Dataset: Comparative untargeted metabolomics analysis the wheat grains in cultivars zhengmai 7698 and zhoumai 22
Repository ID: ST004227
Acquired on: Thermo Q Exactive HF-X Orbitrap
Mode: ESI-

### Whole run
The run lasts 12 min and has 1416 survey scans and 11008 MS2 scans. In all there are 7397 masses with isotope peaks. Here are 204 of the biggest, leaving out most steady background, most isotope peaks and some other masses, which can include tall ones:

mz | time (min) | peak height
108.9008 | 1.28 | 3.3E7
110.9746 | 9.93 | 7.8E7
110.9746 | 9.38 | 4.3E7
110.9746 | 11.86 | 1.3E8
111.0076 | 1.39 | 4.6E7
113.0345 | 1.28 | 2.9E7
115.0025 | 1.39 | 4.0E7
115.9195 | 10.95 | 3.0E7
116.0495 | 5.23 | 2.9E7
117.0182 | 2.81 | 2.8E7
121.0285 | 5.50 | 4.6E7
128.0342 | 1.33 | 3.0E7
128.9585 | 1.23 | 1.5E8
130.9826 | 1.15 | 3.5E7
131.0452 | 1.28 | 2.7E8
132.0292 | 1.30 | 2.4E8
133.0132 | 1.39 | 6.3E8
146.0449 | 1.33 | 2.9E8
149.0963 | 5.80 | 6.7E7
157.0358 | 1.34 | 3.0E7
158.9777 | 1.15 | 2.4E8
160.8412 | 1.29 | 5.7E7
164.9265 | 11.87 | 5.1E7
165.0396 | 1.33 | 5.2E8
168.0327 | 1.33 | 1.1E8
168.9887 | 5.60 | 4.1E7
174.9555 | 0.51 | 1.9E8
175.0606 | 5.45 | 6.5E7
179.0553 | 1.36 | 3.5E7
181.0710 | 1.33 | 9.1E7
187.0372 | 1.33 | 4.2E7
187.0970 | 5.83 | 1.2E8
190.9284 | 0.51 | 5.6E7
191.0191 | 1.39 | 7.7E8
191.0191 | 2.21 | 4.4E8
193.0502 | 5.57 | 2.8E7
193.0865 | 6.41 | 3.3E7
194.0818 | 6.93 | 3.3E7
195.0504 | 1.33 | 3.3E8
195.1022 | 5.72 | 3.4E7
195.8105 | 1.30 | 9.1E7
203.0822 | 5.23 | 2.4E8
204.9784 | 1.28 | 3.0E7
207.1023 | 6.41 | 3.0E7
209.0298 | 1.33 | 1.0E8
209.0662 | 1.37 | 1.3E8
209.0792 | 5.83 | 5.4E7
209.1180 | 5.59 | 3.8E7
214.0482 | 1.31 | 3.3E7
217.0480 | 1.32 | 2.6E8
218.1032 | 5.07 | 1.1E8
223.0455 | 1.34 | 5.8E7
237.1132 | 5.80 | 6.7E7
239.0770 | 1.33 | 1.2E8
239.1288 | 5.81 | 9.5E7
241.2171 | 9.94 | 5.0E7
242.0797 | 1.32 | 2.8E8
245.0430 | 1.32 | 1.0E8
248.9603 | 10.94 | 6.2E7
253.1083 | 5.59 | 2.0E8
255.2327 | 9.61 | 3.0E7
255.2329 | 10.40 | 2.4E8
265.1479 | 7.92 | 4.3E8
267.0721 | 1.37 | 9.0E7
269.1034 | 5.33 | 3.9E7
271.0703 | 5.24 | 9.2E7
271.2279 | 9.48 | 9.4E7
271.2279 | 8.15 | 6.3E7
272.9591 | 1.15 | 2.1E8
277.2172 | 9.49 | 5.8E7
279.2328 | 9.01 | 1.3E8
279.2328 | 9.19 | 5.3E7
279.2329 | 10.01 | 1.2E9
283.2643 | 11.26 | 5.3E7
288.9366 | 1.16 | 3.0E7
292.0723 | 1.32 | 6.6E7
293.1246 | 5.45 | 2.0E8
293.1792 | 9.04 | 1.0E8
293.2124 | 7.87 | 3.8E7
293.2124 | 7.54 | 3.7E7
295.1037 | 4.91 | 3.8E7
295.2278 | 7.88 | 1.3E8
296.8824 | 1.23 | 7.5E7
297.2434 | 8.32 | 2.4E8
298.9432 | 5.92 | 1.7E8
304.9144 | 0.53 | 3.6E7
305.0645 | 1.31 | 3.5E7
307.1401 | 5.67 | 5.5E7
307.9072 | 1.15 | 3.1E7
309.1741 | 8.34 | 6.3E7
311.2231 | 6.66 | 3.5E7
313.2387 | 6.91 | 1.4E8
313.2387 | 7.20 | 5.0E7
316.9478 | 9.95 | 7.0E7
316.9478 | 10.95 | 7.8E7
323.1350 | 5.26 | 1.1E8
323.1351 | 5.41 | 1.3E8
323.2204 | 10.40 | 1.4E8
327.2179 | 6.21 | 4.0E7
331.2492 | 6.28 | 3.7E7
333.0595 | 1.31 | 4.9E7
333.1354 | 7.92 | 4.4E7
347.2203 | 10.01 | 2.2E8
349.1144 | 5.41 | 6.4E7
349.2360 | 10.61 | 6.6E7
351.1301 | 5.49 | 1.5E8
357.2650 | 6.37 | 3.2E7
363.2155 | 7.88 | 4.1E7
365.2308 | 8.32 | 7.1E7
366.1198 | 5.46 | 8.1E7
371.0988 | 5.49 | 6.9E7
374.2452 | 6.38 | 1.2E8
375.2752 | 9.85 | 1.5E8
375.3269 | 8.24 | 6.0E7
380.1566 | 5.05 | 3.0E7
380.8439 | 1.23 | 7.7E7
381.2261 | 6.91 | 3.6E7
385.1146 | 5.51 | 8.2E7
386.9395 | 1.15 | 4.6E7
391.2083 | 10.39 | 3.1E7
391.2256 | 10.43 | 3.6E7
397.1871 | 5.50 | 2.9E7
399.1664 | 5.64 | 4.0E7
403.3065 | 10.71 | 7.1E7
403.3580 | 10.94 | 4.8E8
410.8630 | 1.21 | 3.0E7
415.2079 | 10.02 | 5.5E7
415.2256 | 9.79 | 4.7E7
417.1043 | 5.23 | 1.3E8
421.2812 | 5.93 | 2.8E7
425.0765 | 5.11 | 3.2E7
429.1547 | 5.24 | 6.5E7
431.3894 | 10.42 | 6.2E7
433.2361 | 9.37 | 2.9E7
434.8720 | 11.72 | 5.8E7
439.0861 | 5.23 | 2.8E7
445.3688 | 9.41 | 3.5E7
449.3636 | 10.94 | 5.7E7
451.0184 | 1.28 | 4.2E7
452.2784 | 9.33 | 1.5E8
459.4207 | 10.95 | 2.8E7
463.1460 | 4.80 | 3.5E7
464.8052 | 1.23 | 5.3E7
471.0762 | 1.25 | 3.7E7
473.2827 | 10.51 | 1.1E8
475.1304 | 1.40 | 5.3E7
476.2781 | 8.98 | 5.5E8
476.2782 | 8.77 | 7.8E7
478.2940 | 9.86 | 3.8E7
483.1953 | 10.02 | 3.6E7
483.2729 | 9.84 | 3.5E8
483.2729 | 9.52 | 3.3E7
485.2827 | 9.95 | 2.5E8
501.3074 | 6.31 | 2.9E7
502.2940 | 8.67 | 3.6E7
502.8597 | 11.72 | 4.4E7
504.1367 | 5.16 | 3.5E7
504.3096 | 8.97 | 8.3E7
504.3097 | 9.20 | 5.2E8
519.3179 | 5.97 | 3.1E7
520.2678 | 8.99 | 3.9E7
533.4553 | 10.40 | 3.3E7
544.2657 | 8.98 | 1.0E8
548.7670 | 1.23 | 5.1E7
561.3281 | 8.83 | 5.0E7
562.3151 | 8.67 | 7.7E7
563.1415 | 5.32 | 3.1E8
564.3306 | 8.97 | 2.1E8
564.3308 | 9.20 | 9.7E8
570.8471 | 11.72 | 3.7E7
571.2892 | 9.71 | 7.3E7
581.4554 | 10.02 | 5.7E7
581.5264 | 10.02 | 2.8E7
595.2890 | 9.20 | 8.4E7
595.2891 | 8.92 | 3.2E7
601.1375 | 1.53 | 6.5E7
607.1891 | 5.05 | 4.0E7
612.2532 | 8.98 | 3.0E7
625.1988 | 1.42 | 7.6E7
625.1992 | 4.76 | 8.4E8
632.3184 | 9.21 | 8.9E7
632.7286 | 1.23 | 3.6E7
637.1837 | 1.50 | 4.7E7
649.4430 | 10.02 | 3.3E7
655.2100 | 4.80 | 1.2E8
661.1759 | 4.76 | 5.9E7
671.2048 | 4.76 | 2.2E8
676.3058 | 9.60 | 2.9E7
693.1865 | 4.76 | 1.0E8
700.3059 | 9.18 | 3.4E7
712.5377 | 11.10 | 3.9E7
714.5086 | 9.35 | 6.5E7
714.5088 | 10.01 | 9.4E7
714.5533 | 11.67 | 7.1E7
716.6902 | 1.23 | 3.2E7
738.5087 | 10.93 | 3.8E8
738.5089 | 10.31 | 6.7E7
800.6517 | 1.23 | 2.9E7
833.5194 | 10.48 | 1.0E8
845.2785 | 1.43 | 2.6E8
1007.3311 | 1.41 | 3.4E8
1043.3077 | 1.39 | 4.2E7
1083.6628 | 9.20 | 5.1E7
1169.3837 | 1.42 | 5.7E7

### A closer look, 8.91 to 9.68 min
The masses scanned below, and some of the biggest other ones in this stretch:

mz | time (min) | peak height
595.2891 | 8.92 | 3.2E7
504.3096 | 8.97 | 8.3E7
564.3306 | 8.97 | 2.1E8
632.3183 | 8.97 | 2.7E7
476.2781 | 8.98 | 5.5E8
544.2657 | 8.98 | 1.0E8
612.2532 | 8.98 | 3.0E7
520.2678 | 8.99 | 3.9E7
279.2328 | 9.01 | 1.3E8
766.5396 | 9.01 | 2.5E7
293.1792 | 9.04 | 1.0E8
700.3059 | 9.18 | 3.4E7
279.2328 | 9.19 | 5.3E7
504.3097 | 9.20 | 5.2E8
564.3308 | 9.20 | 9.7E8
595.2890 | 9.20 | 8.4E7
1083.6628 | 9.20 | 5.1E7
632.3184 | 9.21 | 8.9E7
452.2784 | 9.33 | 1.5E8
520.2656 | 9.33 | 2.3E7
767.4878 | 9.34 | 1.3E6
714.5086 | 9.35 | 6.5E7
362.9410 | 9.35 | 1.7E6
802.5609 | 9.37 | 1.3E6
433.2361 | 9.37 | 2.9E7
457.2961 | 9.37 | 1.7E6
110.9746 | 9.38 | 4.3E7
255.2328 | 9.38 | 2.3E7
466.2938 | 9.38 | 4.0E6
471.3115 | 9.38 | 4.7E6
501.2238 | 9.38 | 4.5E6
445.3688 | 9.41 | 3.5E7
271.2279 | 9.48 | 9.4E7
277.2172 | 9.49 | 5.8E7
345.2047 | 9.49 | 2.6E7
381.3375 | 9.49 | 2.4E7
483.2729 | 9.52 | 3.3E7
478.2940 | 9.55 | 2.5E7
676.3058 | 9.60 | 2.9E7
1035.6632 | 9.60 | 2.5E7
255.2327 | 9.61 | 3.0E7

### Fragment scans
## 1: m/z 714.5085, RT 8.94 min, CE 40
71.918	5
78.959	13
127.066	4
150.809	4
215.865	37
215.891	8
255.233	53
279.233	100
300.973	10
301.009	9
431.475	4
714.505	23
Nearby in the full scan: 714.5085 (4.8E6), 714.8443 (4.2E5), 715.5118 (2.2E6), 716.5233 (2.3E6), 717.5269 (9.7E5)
The ion is C39H73NO8P-. A better scan would help confirm this.

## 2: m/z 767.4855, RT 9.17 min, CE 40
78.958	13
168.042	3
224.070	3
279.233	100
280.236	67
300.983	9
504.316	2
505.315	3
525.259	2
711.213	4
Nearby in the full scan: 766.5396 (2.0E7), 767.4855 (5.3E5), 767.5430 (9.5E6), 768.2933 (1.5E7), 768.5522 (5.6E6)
The ion is C42H72O10P-. The spectrum may be mixed.

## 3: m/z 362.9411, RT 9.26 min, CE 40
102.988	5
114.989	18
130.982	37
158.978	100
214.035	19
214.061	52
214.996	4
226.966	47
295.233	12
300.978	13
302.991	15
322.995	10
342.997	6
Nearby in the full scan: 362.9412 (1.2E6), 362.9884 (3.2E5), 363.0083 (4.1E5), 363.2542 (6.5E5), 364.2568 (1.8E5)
Reads as inorganic or metal-containing ion. The spectrum may be mixed.

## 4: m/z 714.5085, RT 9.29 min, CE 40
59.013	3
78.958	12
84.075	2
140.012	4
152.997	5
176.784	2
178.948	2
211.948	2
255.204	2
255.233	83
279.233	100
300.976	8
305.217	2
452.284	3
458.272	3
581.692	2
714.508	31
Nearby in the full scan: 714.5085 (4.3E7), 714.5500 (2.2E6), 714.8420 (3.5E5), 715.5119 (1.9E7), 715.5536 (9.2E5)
The ion is C39H73NO8P-. A better scan would help confirm this.

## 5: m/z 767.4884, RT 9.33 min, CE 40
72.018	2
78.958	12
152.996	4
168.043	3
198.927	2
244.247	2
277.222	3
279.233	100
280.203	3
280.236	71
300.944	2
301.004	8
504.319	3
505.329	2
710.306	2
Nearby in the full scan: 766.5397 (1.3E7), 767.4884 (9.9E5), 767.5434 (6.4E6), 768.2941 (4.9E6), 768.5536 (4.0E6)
The ion is C42H72O10P-. The spectrum may be mixed.

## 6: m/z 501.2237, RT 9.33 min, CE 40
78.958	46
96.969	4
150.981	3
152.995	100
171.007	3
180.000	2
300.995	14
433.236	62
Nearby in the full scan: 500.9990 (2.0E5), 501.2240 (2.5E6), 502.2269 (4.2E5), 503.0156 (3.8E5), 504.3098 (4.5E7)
Likely the lipid LPA 18:2 (C21H39O7P, [M-H+HCOONa]-). This ion alone may not settle the call.
Fragment ions:
- m/z 78.958 O3P-
- m/z 96.969 H2O4P-

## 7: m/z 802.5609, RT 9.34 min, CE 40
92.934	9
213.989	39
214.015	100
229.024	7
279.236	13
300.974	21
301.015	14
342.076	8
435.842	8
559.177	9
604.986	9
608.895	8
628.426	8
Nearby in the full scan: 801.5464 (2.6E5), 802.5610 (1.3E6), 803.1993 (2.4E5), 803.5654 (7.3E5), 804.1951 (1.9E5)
The ion is C43H81NO10P-.

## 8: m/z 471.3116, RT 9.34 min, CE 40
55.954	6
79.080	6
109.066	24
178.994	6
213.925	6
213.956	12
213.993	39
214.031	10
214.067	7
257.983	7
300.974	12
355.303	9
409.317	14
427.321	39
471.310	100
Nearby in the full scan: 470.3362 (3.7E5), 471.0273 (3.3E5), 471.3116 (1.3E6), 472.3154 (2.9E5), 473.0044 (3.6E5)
The ion is C29H43O5-. A better scan would help confirm this.

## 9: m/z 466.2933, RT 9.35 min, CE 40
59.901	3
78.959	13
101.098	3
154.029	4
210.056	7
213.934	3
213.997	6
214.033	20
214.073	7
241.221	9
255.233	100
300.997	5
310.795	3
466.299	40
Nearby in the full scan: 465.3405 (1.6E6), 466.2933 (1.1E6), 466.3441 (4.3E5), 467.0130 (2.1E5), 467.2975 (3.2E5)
The ion is C22H45NO7P-. A better scan would help confirm this.

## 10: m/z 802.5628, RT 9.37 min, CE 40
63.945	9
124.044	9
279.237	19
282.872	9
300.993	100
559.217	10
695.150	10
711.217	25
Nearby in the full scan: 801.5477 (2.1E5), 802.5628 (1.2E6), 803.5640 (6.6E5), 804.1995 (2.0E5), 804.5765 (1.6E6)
The ion is C43H81NO10P-. A better scan would help confirm this.

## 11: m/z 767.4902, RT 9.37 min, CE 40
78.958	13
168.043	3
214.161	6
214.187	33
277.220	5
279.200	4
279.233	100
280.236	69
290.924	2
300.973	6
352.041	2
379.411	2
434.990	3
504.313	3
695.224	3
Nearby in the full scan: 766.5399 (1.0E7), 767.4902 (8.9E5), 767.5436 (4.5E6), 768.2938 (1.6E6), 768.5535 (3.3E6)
The ion is C42H72O10P-. The spectrum may be mixed.

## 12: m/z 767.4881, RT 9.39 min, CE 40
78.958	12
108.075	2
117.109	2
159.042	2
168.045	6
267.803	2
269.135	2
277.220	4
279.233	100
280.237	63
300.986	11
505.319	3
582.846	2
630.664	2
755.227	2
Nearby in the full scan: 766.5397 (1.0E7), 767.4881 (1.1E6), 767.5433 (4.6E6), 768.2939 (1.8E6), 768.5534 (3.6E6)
The ion is C42H72O10P-. The spectrum may be mixed.

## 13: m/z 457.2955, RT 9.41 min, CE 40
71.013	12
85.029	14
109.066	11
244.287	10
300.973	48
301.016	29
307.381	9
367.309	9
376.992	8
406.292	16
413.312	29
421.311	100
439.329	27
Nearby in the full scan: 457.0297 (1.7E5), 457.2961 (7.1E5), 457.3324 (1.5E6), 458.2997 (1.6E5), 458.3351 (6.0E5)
Unassigned. The spectrum may be mixed.

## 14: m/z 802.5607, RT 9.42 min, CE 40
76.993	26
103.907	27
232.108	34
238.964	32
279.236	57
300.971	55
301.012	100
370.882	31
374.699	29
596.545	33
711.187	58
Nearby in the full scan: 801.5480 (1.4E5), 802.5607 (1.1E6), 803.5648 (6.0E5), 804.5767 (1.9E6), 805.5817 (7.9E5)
Tentative composition C43H81NO10P-. Much of the strong signal is not assigned to this ion.

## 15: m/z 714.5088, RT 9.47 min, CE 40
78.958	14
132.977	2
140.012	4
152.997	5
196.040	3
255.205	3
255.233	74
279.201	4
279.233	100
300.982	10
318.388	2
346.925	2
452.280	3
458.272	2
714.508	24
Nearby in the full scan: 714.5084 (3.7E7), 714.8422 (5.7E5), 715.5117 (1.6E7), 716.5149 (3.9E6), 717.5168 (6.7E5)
The ion is C39H73NO8P-. A better scan would help confirm this.

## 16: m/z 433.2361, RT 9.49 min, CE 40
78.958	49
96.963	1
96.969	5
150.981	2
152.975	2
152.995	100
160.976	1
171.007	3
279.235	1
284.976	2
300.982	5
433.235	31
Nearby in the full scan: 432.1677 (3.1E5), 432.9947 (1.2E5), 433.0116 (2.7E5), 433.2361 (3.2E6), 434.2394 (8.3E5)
Elutes with scan 6, and together they fit one molecule, C21H39O7P, as [M-H+HCOONa]- there and [M-H]- here. That would make the ion C21H38O7P-.
Fragment ions:
- m/z 78.958 O3P-
- m/z 96.969 H2O4P-
- m/z 152.995 C3H6O5P-
- m/z 433.235 C21H38O7P- precursor

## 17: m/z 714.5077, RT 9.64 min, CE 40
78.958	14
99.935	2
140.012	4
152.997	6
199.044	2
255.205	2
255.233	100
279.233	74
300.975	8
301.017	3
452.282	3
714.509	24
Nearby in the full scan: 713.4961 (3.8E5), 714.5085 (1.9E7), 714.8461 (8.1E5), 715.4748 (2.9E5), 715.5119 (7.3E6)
The ion is C39H73NO8P-. A better scan would help confirm this.

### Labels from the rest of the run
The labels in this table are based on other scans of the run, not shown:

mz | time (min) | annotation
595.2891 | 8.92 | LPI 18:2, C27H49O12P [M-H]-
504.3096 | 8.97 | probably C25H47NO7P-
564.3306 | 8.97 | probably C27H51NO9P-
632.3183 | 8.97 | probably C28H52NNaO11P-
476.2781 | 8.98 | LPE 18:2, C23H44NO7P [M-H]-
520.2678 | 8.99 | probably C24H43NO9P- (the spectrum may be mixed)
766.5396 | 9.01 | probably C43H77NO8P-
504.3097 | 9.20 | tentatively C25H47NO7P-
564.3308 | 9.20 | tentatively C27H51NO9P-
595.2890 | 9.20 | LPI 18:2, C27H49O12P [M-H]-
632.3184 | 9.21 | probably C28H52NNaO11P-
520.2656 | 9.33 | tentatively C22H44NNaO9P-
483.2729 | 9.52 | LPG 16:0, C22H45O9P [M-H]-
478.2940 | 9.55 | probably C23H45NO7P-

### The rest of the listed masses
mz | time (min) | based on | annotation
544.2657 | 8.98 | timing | probably [M-H+HCOONa]- of the molecule that gives 476.2781 (LPE 18:2)
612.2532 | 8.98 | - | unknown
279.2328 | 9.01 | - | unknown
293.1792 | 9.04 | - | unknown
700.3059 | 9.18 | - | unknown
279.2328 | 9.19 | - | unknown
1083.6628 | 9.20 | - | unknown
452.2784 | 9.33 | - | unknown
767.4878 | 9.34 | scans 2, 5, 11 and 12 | probably C42H72O10P- (the spectrum may be mixed)
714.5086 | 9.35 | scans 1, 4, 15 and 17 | probably C39H73NO8P-
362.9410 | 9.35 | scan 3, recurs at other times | probably an inorganic or metal-containing ion (perhaps background, or a peak's tail)
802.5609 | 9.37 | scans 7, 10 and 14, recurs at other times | probably C43H81NO10P- (perhaps background, or a peak's tail)
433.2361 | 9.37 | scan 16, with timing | probably [M-H]- of the molecule that gives 501.2238 (likely LPA 18:2)
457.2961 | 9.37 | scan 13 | unknown
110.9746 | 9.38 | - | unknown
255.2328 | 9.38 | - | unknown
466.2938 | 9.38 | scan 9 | probably C22H45NO7P-
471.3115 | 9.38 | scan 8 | probably C29H43O5-
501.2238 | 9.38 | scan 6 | likely LPA 18:2, C21H39O7P [M-H+HCOONa]-
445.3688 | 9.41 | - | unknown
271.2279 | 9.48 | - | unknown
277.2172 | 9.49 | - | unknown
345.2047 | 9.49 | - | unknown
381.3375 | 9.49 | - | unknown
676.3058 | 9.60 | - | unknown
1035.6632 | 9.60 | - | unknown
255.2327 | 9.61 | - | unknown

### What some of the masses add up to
- At 8.98 min, 2 masses probably come from one molecule, LPE 18:2 (C23H44NO7P): 476.2781 [M-H]- and 544.2657 [M-H+HCOONa]-.
- At 9.38 min, 2 masses probably come from one molecule, likely LPA 18:2 (C21H39O7P): 501.2238 [M-H+HCOONa]- and 433.2361 [M-H]-.